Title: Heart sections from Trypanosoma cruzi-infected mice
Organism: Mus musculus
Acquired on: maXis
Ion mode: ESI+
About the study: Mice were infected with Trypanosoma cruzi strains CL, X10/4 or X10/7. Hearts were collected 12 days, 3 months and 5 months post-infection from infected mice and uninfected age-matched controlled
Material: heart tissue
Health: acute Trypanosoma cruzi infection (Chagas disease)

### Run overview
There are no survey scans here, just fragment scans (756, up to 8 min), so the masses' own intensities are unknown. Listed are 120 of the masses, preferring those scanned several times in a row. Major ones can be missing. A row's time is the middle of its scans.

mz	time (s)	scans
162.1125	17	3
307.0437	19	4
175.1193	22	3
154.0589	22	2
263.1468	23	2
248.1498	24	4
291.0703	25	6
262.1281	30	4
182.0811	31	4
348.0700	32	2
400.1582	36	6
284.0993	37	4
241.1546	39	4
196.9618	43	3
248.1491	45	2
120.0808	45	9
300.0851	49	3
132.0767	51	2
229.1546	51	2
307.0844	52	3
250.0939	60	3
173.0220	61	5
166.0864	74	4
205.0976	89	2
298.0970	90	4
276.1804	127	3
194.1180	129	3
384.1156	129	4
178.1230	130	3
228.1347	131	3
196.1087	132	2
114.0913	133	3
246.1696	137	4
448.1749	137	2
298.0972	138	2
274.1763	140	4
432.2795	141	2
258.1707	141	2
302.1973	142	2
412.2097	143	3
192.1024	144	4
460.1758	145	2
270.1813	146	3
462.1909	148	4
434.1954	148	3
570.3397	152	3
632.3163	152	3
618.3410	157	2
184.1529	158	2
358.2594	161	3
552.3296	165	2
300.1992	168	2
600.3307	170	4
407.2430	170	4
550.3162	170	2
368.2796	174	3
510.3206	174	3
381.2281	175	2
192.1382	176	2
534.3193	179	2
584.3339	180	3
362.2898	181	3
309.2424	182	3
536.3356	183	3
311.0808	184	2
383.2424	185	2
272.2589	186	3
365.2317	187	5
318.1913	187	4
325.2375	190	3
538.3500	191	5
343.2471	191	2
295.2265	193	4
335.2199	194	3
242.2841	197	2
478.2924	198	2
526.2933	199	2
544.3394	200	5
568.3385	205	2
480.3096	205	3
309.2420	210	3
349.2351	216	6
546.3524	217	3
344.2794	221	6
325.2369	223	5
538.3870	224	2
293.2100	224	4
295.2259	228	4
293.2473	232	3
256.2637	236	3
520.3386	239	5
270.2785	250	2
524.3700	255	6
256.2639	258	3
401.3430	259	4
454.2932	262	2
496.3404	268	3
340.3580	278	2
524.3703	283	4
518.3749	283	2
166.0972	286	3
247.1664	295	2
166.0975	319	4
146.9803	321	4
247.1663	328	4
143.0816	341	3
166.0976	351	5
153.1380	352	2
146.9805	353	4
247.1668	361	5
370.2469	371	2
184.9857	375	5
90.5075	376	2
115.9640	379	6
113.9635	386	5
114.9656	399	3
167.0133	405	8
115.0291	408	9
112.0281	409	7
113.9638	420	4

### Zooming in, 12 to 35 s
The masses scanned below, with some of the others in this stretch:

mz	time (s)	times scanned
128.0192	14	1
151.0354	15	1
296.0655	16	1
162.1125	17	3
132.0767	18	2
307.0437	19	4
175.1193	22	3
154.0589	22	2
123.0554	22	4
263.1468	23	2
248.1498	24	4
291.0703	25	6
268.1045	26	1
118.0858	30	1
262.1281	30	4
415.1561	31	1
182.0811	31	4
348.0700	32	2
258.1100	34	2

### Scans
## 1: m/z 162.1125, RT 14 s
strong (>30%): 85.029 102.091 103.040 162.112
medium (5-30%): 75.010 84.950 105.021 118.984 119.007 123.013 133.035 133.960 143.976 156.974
The ion is C7H16NO3+.

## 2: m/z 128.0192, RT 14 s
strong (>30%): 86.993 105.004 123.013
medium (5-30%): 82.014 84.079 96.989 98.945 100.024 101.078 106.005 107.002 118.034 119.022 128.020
Reads as magnesium adduct ion (MgC3H6NO3+). Confidence 0.66.

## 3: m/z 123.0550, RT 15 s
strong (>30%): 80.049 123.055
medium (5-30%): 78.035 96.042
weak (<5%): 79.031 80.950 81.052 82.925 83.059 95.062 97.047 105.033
Likely Nicotinamide, NC(=O)c1cccnc1 (C6H6N2O, [M+H]+). Confidence 0.86. Likely class: Pyridines and derivatives. This scan alone may not settle the call.
Candidates for C6H6N2O [M+H]+, with the chance of each: 86% Nicotinamide, NC(=O)c1cccnc1; 14% not listed
Peak assignments: 78.035 C5H4N+ loss of CH3NO; 80.049 C5H6N+ loss of HNCO; 123.055 C6H7N2O+ (precursor)

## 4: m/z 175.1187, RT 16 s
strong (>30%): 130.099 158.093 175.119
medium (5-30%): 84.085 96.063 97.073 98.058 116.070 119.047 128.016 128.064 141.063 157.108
Likely Arginine, NC(N)=NCCCC(N)C(=O)O (C6H14N4O2, [M+H]+). Confidence 0.83. Likely class: Carboxylic acids and derivatives.
Candidates for C6H14N4O2 [M+H]+, with the chance of each: 83% Arginine, NC(N)=NCCCC(N)C(=O)O; 17% not listed
Peak assignments: 116.070 C5H10NO2+ loss of CH5N3; 130.099 C5H12N3O+ loss of CH3NO; 157.108 C6H13N4O+ loss of H2O; 158.093 C6H12N3O2+ loss of NH3; 175.119 C6H15N4O2+ (precursor)

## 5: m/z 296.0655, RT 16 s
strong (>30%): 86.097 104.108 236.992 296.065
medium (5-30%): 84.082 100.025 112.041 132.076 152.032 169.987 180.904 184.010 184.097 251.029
Likely Glycero-3-phosphocholine, C[N+](C)(C)CCOP(=O)([O-])OCC(O)CO (C8H20NO6P, [M+K]+). This scan alone may not settle the call. Confidence 0.77.
Candidates for C8H20NO6P [M+K]+, with the chance of each: 77% Glycero-3-phosphocholine, C[N+](C)(C)CCOP(=O)([O-])OCC(O)CO; 23% not listed
Peak assignments: 86.097 C5H12N+; 104.108 C5H14NO+ choline; 236.992 C5H11KO6P+ loss of C3H9N; 296.065 C8H20KNO6P+ (precursor)

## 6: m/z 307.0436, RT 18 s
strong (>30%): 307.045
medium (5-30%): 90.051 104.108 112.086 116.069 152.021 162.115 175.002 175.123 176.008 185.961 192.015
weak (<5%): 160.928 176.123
Precursor loses C5H8O4 to 175.002. Small ions: 116.069 C5H10NO2+, 104.108 C5H14NO+. No formula scored well. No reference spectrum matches.

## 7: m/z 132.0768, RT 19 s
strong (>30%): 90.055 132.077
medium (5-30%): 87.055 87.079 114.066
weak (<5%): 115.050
The ion is C4H10N3O2+. Confidence 1.00. Likely class: Carboxylic acids and derivatives.
Peak assignments: 87.055 C3H7N2O+ loss of CH3NO; 90.055 C3H8NO2+ loss of CH2N2; 114.066 C4H8N3O+ loss of H2O; 132.077 C4H10N3O2+ (precursor)

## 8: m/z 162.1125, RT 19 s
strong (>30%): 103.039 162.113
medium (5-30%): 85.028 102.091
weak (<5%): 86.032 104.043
The ion is C7H16NO3+. Confidence 1.00. Likely class: Organonitrogen compounds.
Peak assignments: 85.028 C4H5O2+; 102.091 C5H12NO+ loss of C2H4O2; 103.039 C4H7O3+ loss of C3H9N; 162.113 C7H16NO3+ (precursor)

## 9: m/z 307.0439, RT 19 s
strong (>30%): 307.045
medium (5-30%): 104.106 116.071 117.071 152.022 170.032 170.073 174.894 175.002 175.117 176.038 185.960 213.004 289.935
Precursor loses C5H8O4 to 175.002. Small ions: 116.071 C5H10NO2+, 104.106 C5H14NO+. No formula scored well. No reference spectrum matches.

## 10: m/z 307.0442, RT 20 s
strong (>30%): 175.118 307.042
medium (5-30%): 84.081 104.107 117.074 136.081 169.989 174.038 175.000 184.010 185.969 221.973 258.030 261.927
Precursor loses C5H8O4 to 175.000. Small ions: 104.107 C5H14NO+, 84.081 C5H10N+. No formula scored well. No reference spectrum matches.

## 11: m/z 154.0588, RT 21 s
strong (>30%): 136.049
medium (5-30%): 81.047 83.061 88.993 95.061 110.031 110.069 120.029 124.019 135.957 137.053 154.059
Ion C4H9N3NaO2+, likely [M+Na]+ of C4H9N3O2; structure open. This scan alone may not settle the call. Confidence 0.80.
Candidates for C4H9N3O2 [M+Na]+, with the chance of each: 20% Creatine, CN(CC(=O)O)C(=N)N; 4% 2-carbamimidamidopropanoic acid, CC(NC(=N)N)C(=O)O; 76% not listed
Peak assignments: 83.061 C4H7N2+ loss of H2NNaO2; 110.069 C3H9N3Na+ loss of CO2; 136.049 C4H7N3NaO+ loss of H2O; 154.059 C4H9N3NaO2+ (precursor)

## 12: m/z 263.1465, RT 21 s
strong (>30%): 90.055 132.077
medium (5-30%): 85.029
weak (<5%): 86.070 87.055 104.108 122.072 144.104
Appears at about the same time as scan 11, and together they fit one molecule, C4H9N3O2, as [M+Na]+ there and [2M+H]+ here. The ion is then C8H19N6O4+.
Peak assignments: 85.029 C4H5O2+ loss of C4H14N6O2; 90.055 C3H8NO2+ loss of C5H11N5O2; 132.077 C4H10N3O2+ loss of C4H9N3O2

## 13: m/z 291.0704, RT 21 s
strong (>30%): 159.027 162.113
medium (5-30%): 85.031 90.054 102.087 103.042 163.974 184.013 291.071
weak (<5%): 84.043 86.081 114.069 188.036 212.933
Tentatively Inosine, O=c1nc[nH]c2c1ncn2C1OC(CO)C(O)C1O (C10H12N4O5, [M+Na]+). Confidence 0.69. Likely class: Purine nucleosides. This scan alone may not settle the call.
Candidates for C10H12N4O5 [M+Na]+, with the chance of each: 69% Inosine, O=c1nc[nH]c2c1ncn2C1OC(CO)C(O)C1O; 4% Allopurinol riboside, OCC1OC(n2ncc3c(O)ncnc32)C(O)C1O; 27% not listed
Peak assignments: 90.054 C3H8NO2+; 291.071 C10H12N4NaO5+ (precursor)

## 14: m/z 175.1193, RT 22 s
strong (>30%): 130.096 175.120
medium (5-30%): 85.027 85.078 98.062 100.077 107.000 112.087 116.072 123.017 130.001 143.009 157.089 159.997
[M+H]+ of C6H14N4O2; a weak lead is Arginine, NC(N)=NCCCC(N)C(=O)O or something close to it. Confidence 0.57. Likely class: Carboxylic acids and derivatives.
Candidates for C6H14N4O2 [M+H]+, with the chance of each: 40% Arginine, NC(N)=NCCCC(N)C(=O)O; 60% not listed
Peak assignments: 85.027 C4H5O2+ loss of C2H10N4; 100.077 C5H10NO+ loss of CH5N3O; 112.087 C5H10N3+ loss of CH5NO2; 116.072 C5H10NO2+ loss of CH5N3; 130.096 C5H12N3O+ loss of CH3NO; 175.120 C6H15N4O2+ (precursor)

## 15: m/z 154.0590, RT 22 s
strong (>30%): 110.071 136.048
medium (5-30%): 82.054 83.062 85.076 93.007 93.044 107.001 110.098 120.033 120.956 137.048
Best ion formula, uncertain: C4H9N3NaO2+. This scan alone may not settle the call. Confidence 0.82.
Candidates for C4H9N3O2 [M+Na]+, with the chance of each: 28% Creatine, CN(CC(=O)O)C(=N)N; 72% not listed
Peak assignments: 83.062 C4H7N2+ loss of H2NNaO2; 85.076 C4H9N2+ loss of NNaO2; 93.007 C2H2N2NaO+ loss of C2H7NO; 136.048 C4H7N3NaO+ loss of H2O

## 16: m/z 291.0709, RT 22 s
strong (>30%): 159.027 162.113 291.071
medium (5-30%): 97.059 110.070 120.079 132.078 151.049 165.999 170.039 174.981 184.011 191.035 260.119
Tentatively Inosine, O=c1nc[nH]c2c1ncn2C1OC(CO)C(O)C1O (C10H12N4O5, [M+Na]+). Confidence 0.69. Likely class: Purine nucleosides. This scan alone may not settle the call.
Candidates for C10H12N4O5 [M+Na]+, with the chance of each: 69% Inosine, O=c1nc[nH]c2c1ncn2C1OC(CO)C(O)C1O; 4% Allopurinol riboside, OCC1OC(n2ncc3c(O)ncnc32)C(O)C1O; 27% not listed
Peak assignments: 110.070 C5H8N3+ loss of C5H4NNaO5; 151.049 C7H7N2O2+ loss of C3H5N2NaO3; 159.027 C5H4N4NaO+ loss of C5H8O4; 291.071 C10H12N4NaO5+ (precursor)

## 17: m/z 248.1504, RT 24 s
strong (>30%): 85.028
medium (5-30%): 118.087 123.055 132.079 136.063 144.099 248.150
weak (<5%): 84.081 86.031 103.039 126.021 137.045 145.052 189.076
Tentatively the lipid CAR 4:0;O (C11H21NO5, [M+H]+). Confidence 0.57.
Peak assignments: 85.028 C4H5O2+ loss of C7H17NO3; 118.087 C5H12NO2+ loss of C6H10O3; 248.150 C11H22NO5+ (precursor)

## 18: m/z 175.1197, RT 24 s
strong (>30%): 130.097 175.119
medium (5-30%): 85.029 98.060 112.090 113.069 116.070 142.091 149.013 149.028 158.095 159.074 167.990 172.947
[M+H]+ of C6H14N4O2; a weak lead is Arginine, NC(N)=NCCCC(N)C(=O)O or something close to it.

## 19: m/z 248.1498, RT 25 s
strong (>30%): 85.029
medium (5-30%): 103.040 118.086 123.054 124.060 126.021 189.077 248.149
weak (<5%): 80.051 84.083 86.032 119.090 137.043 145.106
Tentatively the lipid CAR 4:0;O (C11H21NO5, [M+H]+). Confidence 0.57.
Peak assignments: 80.051 C5H6N+; 85.029 C4H5O2+ loss of C7H17NO3; 103.040 C4H7O3+ loss of C7H15NO2; 118.086 C5H12NO2+ loss of C6H10O3; 189.077 C8H13O5+ loss of C3H9N; 248.149 C11H22NO5+ (precursor)

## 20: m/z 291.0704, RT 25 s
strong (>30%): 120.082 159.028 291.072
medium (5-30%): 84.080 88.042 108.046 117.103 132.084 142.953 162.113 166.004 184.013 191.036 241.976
Tentatively Inosine, O=c1nc[nH]c2c1ncn2C1OC(CO)C(O)C1O (C10H12N4O5, [M+Na]+). Confidence 0.69. Likely class: Purine nucleosides. This scan alone may not settle the call.
Candidates for C10H12N4O5 [M+Na]+, with the chance of each: 69% Inosine, O=c1nc[nH]c2c1ncn2C1OC(CO)C(O)C1O; 4% Allopurinol riboside, OCC1OC(n2ncc3c(O)ncnc32)C(O)C1O; 27% not listed
Peak assignments: 84.080 C5H10N+; 120.082 C8H10N+ loss of C2H2N3NaO5; 159.028 C5H4N4NaO+ loss of C5H8O4; 291.072 C10H12N4NaO5+ (precursor)

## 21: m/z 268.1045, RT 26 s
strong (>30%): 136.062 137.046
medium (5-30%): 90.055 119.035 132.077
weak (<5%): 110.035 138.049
Likely Adenosine, Nc1ncnc2c1ncn2C1OC(CO)C(O)C1O (C10H13N5O4, [M+H]+). Confidence 0.81. Likely class: Purine nucleosides.
Candidates for C10H13N5O4 [M+H]+, with the chance of each: 81% Adenosine, Nc1ncnc2c1ncn2C1OC(CO)C(O)C1O; 19% not listed
Peak assignments: 90.055 C3H8NO2+ loss of C7H6N4O2; 132.077 C4H10N3O2+ loss of C6H4N2O2; 136.062 C5H6N5+ protonated adenine; 137.046 C5H5N4O+ loss of C5H9NO3

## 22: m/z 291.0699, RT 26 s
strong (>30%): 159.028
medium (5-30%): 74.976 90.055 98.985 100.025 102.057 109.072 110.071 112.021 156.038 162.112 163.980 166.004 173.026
Tentatively Inosine, O=c1nc[nH]c2c1ncn2C1OC(CO)C(O)C1O (C10H12N4O5, [M+Na]+). Confidence 0.69. Likely class: Purine nucleosides. This scan alone may not settle the call.
Candidates for C10H12N4O5 [M+Na]+, with the chance of each: 69% Inosine, O=c1nc[nH]c2c1ncn2C1OC(CO)C(O)C1O; 4% Allopurinol riboside, OCC1OC(n2ncc3c(O)ncnc32)C(O)C1O; 27% not listed
Peak assignments: 90.055 C3H8NO2+; 110.071 C5H8N3+ loss of C5H4NNaO5; 156.038 C3H7N3NaO3+ loss of C7H5NO2

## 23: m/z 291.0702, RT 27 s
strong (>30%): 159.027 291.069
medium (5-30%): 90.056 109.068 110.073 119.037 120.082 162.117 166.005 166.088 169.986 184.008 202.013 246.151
Tentatively Inosine, O=c1nc[nH]c2c1ncn2C1OC(CO)C(O)C1O (C10H12N4O5, [M+Na]+). Confidence 0.69. Likely class: Purine nucleosides. This scan alone may not settle the call.
Candidates for C10H12N4O5 [M+Na]+, with the chance of each: 69% Inosine, O=c1nc[nH]c2c1ncn2C1OC(CO)C(O)C1O; 4% Allopurinol riboside, OCC1OC(n2ncc3c(O)ncnc32)C(O)C1O; 27% not listed
Peak assignments: 90.056 C3H8NO2+; 120.082 C8H10N+ loss of C2H2N3NaO5; 159.027 C5H4N4NaO+ loss of C5H8O4; 291.069 C10H12N4NaO5+ (precursor)

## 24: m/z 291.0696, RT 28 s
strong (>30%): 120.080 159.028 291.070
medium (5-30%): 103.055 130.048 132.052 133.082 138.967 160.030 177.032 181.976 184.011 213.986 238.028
Tentatively Inosine, O=c1nc[nH]c2c1ncn2C1OC(CO)C(O)C1O (C10H12N4O5, [M+Na]+). Confidence 0.69. Likely class: Purine nucleosides. This scan alone may not settle the call.
Candidates for C10H12N4O5 [M+Na]+, with the chance of each: 69% Inosine, O=c1nc[nH]c2c1ncn2C1OC(CO)C(O)C1O; 4% Allopurinol riboside, OCC1OC(n2ncc3c(O)ncnc32)C(O)C1O; 27% not listed
Peak assignments: 103.055 C8H7+ loss of C2H5N4NaO5; 120.080 C8H10N+ loss of C2H2N3NaO5; 132.052 C5H7N3Na+ loss of C5H5NO5; 291.070 C10H12N4NaO5+ (precursor)

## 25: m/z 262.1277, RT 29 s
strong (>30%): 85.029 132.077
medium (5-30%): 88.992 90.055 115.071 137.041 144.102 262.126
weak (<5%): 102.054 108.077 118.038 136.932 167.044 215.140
[M+H]+ of CAR 4:1;O2, C11H19NO6 (rule-based lipid annotation). The places of the oxygens and of any double bond are not determined.
Peak assignments: 85.029 C4H5O2+ loss of C7H15NO4; 90.055 C3H8NO2+ loss of C8H12O4; 102.054 C4H8NO2+ loss of C7H12O4; 144.102 C7H14NO2+ loss of C4H6O4; 262.126 C11H20NO6+ (precursor)

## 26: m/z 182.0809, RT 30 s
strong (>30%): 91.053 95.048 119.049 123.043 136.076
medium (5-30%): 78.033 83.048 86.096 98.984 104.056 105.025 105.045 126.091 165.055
C9H11NO3, [M+H]+: Tyrosine or an isomer (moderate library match). NC(Cc1ccc(O)cc1)C(=O)O. Compound class: Organic acids and derivatives / Carboxylic acids and derivatives.
Peak assignments: 91.053 C7H7+ loss of C2H5NO3; 95.048 C6H7O+ loss of C3H5NO2; 119.049 C8H7O+ loss of CH5NO2; 123.043 C7H7O2+ loss of C2H5NO; 136.076 C8H10NO+ loss of CH2O2; 165.055 C9H9O3+ loss of NH3

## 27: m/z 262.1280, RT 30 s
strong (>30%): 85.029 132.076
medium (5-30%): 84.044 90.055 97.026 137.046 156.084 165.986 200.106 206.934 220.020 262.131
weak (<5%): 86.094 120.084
Ion C11H20NO6+, likely [M+H]+ of C11H19NO6; structure open. This scan alone may not settle the call. Confidence 0.84.
Peak assignments: 84.044 C4H6NO+ loss of C7H14O5; 85.029 C4H5O2+ loss of C7H15NO4; 90.055 C3H8NO2+ loss of C8H12O4; 137.046 C4H9O5+ loss of C7H11NO

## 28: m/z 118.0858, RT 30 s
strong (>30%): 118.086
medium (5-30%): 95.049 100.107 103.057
Best ion formula, uncertain: C5H12NO2+.

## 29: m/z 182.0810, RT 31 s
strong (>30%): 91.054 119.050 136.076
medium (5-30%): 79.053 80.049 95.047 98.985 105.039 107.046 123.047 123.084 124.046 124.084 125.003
Likely Tyrosine, NC(Cc1ccc(O)cc1)C(=O)O (C9H11NO3, [M+H]+). Confidence 0.83. Likely class: Carboxylic acids and derivatives. This scan alone may not settle the call.
Candidates for C9H11NO3 [M+H]+, with the chance of each: 83% Tyrosine, NC(Cc1ccc(O)cc1)C(=O)O; 17% not listed
Peak assignments: 79.053 C6H7+ loss of C3H5NO3; 80.049 C5H6N+ loss of C4H6O3; 91.054 C7H7+ benzyl/tropylium; 119.050 C8H7O+ loss of CH5NO2; 136.076 C8H10NO+ tyrosine immonium

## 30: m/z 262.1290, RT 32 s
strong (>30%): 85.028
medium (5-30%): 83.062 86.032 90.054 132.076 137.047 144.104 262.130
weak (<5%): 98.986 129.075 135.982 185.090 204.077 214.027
Ion C11H20NO6+, likely [M+H]+ of C11H19NO6; structure open. Confidence 0.88. Likely class: Fatty Acyls.
Peak assignments: 85.028 C4H5O2+ loss of C7H15NO4; 90.054 C3H8NO2+ loss of C8H12O4; 262.130 C11H20NO6+ (precursor)

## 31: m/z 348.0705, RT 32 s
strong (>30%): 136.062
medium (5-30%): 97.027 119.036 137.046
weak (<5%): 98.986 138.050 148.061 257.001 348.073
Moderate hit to adenosine 5'-monophosphate, Nc1ncnc2c1ncn2C1OC(COP(=O)(O)O)C(O)C1O; C10H14N5O7P as [M+H]+. The formula is firmer than the structure. The spectrum does not separate it from 3'-AMP (Nc1ncnc2c1ncn2C1OC(CO)C(OP(=O)(O)O)C1O). Belongs to Nucleosides, nucleotides, and analogues / Purine nucleotides.
Peak assignments: 97.027 C5H5O2+; 348.073 C10H15N5O7P+ (precursor)

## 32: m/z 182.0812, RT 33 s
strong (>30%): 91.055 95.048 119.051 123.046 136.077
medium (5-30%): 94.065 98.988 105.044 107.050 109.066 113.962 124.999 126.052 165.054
The ion is C9H12NO3+. This scan alone may not settle the call.

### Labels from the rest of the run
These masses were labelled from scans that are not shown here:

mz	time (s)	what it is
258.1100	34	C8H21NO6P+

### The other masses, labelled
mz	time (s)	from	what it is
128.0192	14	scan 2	probably a magnesium adduct ion
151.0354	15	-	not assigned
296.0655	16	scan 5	likely Glycero-3-phosphocholine, C8H20NO6P [M+K]+
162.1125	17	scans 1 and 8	probably C7H16NO3+
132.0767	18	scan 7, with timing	probably [M+H]+ of the molecule that gives 154.0589 (C4H9N3O2)
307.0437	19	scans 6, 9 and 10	not assigned
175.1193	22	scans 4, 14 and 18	likely Arginine, C6H14N4O2 [M+H]+
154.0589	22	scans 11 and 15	probably C4H9N3O2 [M+Na]+
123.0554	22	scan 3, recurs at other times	likely Nicotinamide, C6H6N2O [M+H]+ (perhaps background, or a peak's tail)
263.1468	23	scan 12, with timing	probably [2M+H]+ of the molecule that gives 154.0589 (C4H9N3O2)
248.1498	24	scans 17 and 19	tentatively CAR 4:0;O, C11H21NO5 [M+H]+
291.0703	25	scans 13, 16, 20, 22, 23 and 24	tentatively Inosine, C10H12N4O5 [M+Na]+
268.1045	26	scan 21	likely Adenosine, C10H13N5O4 [M+H]+
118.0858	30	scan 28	tentatively C5H12NO2+
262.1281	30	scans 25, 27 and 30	CAR 4:1;O2, C11H19NO6 [M+H]+
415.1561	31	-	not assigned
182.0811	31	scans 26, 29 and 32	likely Tyrosine, C9H11NO3 [M+H]+
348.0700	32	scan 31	tentatively adenosine 5'-monophosphate or an isomer, C10H14N5O7P [M+H]+

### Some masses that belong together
- At 22 s, 3 masses probably come from one molecule, C4H9N3O2: 154.0589 [M+Na]+, 132.0767 [M+H]+ and 263.1468 [2M+H]+.